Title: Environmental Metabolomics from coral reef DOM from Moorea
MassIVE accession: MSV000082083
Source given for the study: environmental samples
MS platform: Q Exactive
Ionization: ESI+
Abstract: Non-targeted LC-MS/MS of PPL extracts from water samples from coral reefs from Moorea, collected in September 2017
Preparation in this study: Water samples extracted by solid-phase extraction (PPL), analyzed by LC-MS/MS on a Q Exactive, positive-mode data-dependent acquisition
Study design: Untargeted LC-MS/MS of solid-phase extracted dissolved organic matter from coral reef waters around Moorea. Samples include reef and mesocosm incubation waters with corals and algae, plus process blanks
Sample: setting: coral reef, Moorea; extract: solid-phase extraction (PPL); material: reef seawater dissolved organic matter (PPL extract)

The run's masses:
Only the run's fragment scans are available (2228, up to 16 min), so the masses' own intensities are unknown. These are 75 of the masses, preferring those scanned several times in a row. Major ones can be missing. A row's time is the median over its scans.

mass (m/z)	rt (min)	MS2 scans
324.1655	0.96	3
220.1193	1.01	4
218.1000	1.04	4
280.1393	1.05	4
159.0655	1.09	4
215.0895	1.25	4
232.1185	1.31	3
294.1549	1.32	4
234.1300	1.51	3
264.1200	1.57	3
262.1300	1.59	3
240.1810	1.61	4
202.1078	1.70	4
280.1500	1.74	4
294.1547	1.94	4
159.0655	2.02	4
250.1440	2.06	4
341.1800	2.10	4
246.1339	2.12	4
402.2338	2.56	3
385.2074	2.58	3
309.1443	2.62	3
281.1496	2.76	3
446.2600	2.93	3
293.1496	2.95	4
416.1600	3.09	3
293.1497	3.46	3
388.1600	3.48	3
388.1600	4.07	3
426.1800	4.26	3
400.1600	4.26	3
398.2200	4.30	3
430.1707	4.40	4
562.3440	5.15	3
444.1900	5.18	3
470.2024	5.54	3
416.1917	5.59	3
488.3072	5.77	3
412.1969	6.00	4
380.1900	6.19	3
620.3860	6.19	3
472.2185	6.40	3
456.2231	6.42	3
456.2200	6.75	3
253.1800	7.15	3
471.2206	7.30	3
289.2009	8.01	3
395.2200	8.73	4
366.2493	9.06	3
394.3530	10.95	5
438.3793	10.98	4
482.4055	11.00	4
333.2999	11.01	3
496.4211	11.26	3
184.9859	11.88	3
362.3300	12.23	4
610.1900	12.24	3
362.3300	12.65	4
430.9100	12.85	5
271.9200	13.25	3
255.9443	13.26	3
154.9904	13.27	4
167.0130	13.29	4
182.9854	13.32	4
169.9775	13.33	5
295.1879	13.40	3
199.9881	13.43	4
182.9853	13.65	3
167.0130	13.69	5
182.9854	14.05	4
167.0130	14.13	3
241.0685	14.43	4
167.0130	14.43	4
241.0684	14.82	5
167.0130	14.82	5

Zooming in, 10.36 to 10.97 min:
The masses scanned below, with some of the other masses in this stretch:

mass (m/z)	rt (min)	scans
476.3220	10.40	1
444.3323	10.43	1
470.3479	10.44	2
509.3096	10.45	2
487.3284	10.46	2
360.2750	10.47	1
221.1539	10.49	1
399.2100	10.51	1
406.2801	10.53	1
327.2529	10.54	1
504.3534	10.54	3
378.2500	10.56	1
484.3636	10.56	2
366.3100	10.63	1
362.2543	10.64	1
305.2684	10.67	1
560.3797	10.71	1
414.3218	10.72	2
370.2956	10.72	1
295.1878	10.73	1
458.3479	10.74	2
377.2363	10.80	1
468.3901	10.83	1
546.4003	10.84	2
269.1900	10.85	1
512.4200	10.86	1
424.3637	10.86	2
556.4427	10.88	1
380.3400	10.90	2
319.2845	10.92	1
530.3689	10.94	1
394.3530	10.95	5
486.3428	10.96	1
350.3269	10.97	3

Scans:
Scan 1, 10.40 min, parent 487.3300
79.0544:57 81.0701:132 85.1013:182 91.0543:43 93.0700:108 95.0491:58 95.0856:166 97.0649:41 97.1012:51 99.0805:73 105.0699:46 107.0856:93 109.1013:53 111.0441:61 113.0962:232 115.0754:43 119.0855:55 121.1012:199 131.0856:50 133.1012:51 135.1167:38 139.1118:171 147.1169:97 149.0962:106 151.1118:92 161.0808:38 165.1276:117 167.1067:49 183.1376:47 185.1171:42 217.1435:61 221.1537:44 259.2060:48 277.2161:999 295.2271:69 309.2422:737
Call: Small ions: 165.1276 C11H17O+, 151.1118 C10H15O+, 149.0962 C10H13O+, 147.1169 C11H15+, 139.1118 C9H15O+, 133.1012 C10H13+, 131.0856 C10H11+, 121.1012 C9H13+, 119.0855 C9H11+, 113.0962 C7H13O+, 111.0441 C6H7O2+, 109.1013 C8H13+, 107.0856 C8H11+, 99.0805 C6H11O+, 97.1012 C7H13+, 95.0856 C7H11+, 95.0491 C6H7O+, 93.0700 C7H9+, 85.1013 C6H13+, 81.0701 C6H9+, 79.0544 C6H7+.

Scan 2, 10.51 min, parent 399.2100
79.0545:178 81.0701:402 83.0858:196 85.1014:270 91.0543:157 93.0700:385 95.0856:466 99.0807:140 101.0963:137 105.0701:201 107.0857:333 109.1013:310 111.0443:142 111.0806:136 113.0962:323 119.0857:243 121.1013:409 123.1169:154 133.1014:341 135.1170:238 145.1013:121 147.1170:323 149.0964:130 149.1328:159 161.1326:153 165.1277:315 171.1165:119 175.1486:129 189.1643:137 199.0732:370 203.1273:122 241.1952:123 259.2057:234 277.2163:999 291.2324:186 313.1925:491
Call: Small ions: 171.1165 C13H15+, 165.1277 C11H17O+, 161.1326 C12H17+, 149.1328 C11H17+, 149.0964 C10H13O+, 147.1170 C11H15+, 145.1013 C11H13+, 135.1170 C10H15+, 133.1014 C10H13+, 123.1169 C9H15+, 121.1013 C9H13+, 119.0857 C9H11+, 113.0962 C7H13O+, 111.0806 C7H11O+, 111.0443 C6H7O2+, 109.1013 C8H13+, 107.0857 C8H11+, 105.0701 C8H9+, 101.0963 C6H13O+, 99.0807 C6H11O+, 95.0856 C7H11+, 93.0700 C7H9+, 91.0543 C7H7+, 85.1014 C6H13+, 83.0858 C6H11+, 81.0701 C6H9+, 79.0545 C6H7+. Tentative formulas, best first: C23H31N2O2S+ 0.24; C24H32O3P+ 0.13.

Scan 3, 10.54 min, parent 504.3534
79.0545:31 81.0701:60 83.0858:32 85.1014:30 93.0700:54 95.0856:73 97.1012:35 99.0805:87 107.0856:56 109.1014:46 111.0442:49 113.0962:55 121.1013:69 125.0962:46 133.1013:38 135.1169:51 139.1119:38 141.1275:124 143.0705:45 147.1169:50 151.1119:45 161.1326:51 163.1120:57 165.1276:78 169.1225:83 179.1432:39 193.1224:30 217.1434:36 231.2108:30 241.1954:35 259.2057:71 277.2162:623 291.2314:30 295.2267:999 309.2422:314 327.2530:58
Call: Likely formula C26H46O8 ([M+NH4]+, ion C26H50NO8+). Confidence 0.86.
Peaks: 81.0701 C6H9+; 93.0700 C7H9+; 95.0856 C7H11+; 99.0805 C6H11O+; 107.0856 C8H11+; 109.1014 C8H13+; 111.0442 C6H7O2+; 113.0962 C7H13O+; 121.1013 C9H13+; 125.0962 C8H13O+; 135.1169 C10H15+; 141.1275 C9H17O+; 143.0705 C7H11O3+; 147.1169 C11H15+; 151.1119 C10H15O+; 161.1326 C12H17+; 163.1120 C11H15O+; 165.1276 C11H17O+; 169.1225 C10H17O2+; 259.2057 C18H27O+; 277.2162 C18H29O2+; 295.2267 C18H31O3+; 309.2422 C19H33O3+; 327.2530 C19H35O4+

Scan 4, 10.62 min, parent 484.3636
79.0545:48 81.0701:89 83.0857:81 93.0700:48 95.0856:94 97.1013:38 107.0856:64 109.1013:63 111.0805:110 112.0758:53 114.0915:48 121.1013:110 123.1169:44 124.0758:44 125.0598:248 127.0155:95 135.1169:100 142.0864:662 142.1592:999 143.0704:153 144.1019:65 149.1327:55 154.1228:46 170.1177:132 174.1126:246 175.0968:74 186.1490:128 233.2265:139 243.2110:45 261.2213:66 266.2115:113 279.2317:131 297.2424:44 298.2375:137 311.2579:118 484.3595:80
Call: Likely formula C27H49NO6 ([M+H]+, ion C27H50NO6+). Confidence 0.86.
Peaks: 79.0545 C6H7+; 81.0701 C6H9+; 83.0857 C6H11+; 93.0700 C7H9+; 95.0856 C7H11+; 107.0856 C8H11+; 109.1013 C8H13+; 111.0805 C7H11O+; 112.0758 C6H10NO+; 114.0915 C6H12NO+; 121.1013 C9H13+; 123.1169 C9H15+; 124.0758 C7H10NO+; 125.0598 C7H9O2+; 135.1169 C10H15+; 142.0864 C7H12NO2+; 142.1592 C9H20N+; 143.0704 C7H11O3+; 144.1019 C7H14NO2+; 149.1327 C11H17+; 154.1228 C9H16NO+; 170.1177 C9H16NO2+; 174.1126 C8H16NO3+; 175.0968 C8H15O4+; 186.1490 C10H20NO2+; 233.2265 C17H29+; 243.2110 C18H27+; 261.2213 C18H29O+; 266.2115 C16H28NO2+; 279.2317 C18H31O2+; 297.2424 C18H33O3+; 298.2375 C17H32NO3+; 311.2579 C19H35O3+; 484.3595 C27H50NO6+ precursor

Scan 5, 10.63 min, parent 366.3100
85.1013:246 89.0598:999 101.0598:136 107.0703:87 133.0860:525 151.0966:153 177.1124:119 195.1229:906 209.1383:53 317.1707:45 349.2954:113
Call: Small ions: 151.0966 C6H15O4+, 133.0860 C6H13O3+, 107.0703 C4H11O3+, 101.0598 C5H9O2+, 89.0598 C4H9O2+, 85.1013 C6H13+.

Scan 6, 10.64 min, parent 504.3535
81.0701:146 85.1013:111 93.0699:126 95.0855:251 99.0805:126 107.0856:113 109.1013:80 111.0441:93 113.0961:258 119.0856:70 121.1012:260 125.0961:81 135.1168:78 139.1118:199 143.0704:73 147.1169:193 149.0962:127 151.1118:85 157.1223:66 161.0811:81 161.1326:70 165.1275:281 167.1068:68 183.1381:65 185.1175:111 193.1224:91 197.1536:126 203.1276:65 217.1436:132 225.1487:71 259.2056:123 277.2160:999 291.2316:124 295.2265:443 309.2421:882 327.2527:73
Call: Likely formula C26H46O8 ([M+NH4]+, ion C26H50NO8+). Confidence 0.88.
Peaks: 81.0701 C6H9+; 85.1013 C6H13+; 93.0699 C7H9+; 95.0855 C7H11+; 99.0805 C6H11O+; 107.0856 C8H11+; 109.1013 C8H13+; 111.0441 C6H7O2+; 113.0961 C7H13O+; 119.0856 C9H11+; 121.1012 C9H13+; 125.0961 C8H13O+; 135.1168 C10H15+; 139.1118 C9H15O+; 143.0704 C7H11O3+; 147.1169 C11H15+; 149.0962 C10H13O+; 151.1118 C10H15O+; 157.1223 C9H17O2+; 161.0811 C7H13O4+; 161.1326 C12H17+; 165.1275 C11H17O+; 167.1068 C10H15O2+; 183.1381 C11H19O2+; 185.1175 C10H17O3+; 193.1224 C12H17O2+; 197.1536 C12H21O2+; 203.1276 C10H19O4+; 217.1436 C11H21O4+; 225.1487 C13H21O3+; 259.2056 C18H27O+; 277.2160 C18H29O2+; 295.2265 C18H31O3+; 309.2421 C19H33O3+; 327.2527 C19H35O4+

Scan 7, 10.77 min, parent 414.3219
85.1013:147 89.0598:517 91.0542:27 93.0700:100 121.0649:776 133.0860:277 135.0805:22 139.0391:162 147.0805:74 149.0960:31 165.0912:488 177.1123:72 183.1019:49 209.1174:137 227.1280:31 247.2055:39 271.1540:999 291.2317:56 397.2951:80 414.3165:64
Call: Likely formula C23H40O5 ([M+NH4]+, ion C23H44NO5+). Confidence 1.00.
Peaks: 85.1013 C6H13+; 93.0700 C7H9+; 121.0649 C8H9O+; 139.0391 C7H7O3+; 147.0805 C10H11O+; 165.0912 C10H13O2+; 183.1019 C10H15O3+; 209.1174 C12H17O3+; 271.1540 C14H23O5+; 397.2951 C23H41O5+ loss of NH3

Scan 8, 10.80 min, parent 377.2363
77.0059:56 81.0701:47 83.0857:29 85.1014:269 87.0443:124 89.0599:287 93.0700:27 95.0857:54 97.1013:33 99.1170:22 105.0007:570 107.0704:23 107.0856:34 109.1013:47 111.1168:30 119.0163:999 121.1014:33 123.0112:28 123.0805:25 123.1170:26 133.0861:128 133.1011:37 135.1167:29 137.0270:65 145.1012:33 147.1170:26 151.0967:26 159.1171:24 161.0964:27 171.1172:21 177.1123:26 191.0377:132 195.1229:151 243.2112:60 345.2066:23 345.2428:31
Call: Likely formula C19H36O5S ([M+H]+, ion C19H37O5S+). Confidence 0.88. Likely class: Carboxylic acids and derivatives.
Peaks: 77.0059 C2H5OS+; 81.0701 C6H9+; 85.1014 C6H13+; 87.0443 C4H7O2+; 95.0857 C7H11+; 105.0007 C3H5O2S+; 109.1013 C8H13+; 119.0163 C4H7O2S+; 137.0270 C4H9O3S+; 191.0377 C7H11O4S+; 195.1229 C8H19O5+; 243.2112 C18H27+

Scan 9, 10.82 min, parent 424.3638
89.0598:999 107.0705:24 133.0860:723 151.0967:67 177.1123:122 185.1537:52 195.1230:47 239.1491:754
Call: Likely Laureth-5, CCCCCCCCCCCCOCCOCCOCCOCCOCCO or a close isomer (C22H46O6, [M+NH4]+). Confidence 0.80.
Peaks: 151.0967 C6H15O4+; 185.1537 C11H21O2+; 195.1230 C8H19O5+; 239.1491 C10H23O6+

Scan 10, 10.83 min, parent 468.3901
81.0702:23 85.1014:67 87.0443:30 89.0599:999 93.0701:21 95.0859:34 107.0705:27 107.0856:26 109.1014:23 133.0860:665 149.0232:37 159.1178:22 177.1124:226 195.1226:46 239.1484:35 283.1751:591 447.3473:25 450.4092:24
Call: Likely formula C24H50O7 ([M+NH4]+, ion C24H54NO7+). Confidence 0.84. Likely class: Organooxygen compounds.
Ranked candidates for C24H50O7 [M+NH4]+: 38% Hexaethylene glycol monododecyl ether, CCCCCCCCCCCCOCCOCCOCCOCCOCCOCCO; 5% CCCCCCCCCCC(C)OCCOCCOCCOCCOCCOCCO (in silico); 57% something else
Peaks: 85.1014 C6H13+; 195.1226 C8H19O5+; 283.1751 C12H27O7+

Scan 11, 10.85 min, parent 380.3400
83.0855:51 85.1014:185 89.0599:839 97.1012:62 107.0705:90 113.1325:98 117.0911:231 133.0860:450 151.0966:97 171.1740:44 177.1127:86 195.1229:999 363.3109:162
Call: Small ions: 151.0966 C6H15O4+, 133.0860 C6H13O3+, 117.0911 C6H13O2+, 113.1325 C8H17+, 107.0705 C4H11O3+, 97.1012 C7H13+, 89.0599 C4H9O2+, 85.1014 C6H13+, 83.0855 C6H11+.

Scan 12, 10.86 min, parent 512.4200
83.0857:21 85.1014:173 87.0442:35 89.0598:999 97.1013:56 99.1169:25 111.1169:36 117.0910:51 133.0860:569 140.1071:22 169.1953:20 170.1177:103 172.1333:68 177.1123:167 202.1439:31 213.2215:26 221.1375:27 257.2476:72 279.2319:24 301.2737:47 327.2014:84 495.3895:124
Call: Small ions: 172.1333 C9H18NO2+, 170.1177 C9H16NO2+, 133.0860 C6H13O3+, 117.0910 C6H13O2+, 97.1013 C7H13+, 89.0598 C4H9O2+, 85.1014 C6H13+.

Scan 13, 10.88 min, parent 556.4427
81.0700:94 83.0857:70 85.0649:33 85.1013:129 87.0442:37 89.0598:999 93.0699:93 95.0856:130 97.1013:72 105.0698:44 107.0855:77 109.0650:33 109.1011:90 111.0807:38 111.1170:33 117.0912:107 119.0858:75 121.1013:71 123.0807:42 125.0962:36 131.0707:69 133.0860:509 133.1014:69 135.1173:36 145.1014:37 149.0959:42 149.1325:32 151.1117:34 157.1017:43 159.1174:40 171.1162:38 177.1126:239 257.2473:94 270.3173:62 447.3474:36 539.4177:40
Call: [M+NH4]+ of C28H58O9; a weak lead is Octaethylene glycol monododecyl ether, CCCCCCCCCCCCOCCOCCOCCOCCOCCOCCOCCOCCO or something close to it. Confidence 0.67.
Peaks: 81.0700 C6H9+; 83.0857 C6H11+; 85.1013 C6H13+; 89.0598 C4H9O2+; 93.0699 C7H9+; 95.0856 C7H11+; 97.1013 C7H13+; 105.0698 C8H9+; 107.0855 C8H11+; 109.1011 C8H13+; 117.0912 C6H13O2+; 119.0858 C9H11+; 121.1013 C9H13+; 123.0807 C8H11O+; 131.0707 C6H11O3+; 133.0860 C6H13O3+; 133.1014 C10H13+; 149.0959 C10H13O+; 157.1017 C12H13+; 159.1174 C12H15+; 177.1126 C8H17O4+; 257.2473 C16H33O2+; 539.4177 C28H59O9+ loss of NH3

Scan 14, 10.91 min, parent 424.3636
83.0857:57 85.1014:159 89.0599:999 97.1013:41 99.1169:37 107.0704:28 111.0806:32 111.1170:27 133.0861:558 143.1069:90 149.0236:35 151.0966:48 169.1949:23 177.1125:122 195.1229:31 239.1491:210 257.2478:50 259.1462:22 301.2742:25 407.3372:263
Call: Likely Laureth-5, CCCCCCCCCCCCOCCOCCOCCOCCOCCO or a close isomer (C22H46O6, [M+NH4]+). Confidence 0.82.
Peaks: 83.0857 C6H11+; 85.1014 C6H13+; 97.1013 C7H13+; 143.1069 C8H15O2+; 151.0966 C6H15O4+; 239.1491 C10H23O6+; 407.3372 C22H47O6+ loss of NH3

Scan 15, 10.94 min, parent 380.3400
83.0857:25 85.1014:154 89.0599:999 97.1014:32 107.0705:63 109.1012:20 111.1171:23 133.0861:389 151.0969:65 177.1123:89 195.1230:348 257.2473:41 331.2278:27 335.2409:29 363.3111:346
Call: Small ions: 151.0969 C6H15O4+, 133.0861 C6H13O3+, 107.0705 C4H11O3+, 89.0599 C4H9O2+, 85.1014 C6H13+.

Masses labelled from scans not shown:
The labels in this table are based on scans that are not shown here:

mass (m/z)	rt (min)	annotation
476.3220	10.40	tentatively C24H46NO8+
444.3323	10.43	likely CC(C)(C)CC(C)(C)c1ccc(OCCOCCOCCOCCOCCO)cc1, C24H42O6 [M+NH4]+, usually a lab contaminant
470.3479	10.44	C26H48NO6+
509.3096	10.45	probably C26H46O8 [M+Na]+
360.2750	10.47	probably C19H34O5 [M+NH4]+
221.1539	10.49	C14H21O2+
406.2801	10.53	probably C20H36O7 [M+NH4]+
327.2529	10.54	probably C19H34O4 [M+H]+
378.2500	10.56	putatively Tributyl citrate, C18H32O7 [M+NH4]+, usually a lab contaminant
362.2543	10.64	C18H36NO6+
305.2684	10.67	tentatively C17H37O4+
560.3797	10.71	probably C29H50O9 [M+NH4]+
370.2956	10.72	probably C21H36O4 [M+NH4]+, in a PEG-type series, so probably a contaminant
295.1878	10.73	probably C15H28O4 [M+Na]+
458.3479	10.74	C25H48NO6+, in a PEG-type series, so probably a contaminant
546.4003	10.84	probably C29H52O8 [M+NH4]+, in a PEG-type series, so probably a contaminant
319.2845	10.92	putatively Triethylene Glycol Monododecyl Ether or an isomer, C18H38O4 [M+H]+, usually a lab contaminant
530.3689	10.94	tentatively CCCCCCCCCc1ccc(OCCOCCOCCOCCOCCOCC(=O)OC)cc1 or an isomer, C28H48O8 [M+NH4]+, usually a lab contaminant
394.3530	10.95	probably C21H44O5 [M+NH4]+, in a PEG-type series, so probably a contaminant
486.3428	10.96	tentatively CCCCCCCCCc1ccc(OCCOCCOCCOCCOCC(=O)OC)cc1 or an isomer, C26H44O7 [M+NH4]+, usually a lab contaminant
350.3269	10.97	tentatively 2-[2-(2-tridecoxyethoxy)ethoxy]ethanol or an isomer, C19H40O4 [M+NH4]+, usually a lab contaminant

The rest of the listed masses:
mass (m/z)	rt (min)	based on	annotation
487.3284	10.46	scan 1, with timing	probably [M+H]+ of the molecule that gives 504.3534 (C26H46O8)
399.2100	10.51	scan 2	not assigned
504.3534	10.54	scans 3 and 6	probably C26H46O8 [M+NH4]+
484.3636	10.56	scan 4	probably C27H49NO6 [M+H]+
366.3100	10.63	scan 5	not assigned
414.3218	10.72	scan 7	probably C23H40O5 [M+NH4]+, in a PEG-type series, so probably a contaminant
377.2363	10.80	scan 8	probably C19H36O5S [M+H]+
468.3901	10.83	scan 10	probably C24H50O7 [M+NH4]+
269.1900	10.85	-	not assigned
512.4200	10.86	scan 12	not assigned
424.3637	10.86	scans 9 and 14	likely Laureth-5 or an isomer, C22H46O6 [M+NH4]+, usually a lab contaminant
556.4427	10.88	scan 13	tentatively Octaethylene glycol monododecyl ether or an isomer, C28H58O9 [M+NH4]+, usually a lab contaminant
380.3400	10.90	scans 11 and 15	not assigned

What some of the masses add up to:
- At 10.54 min, 2 masses probably come from one molecule, C26H46O8: 504.3534 [M+NH4]+ and 487.3284 [M+H]+.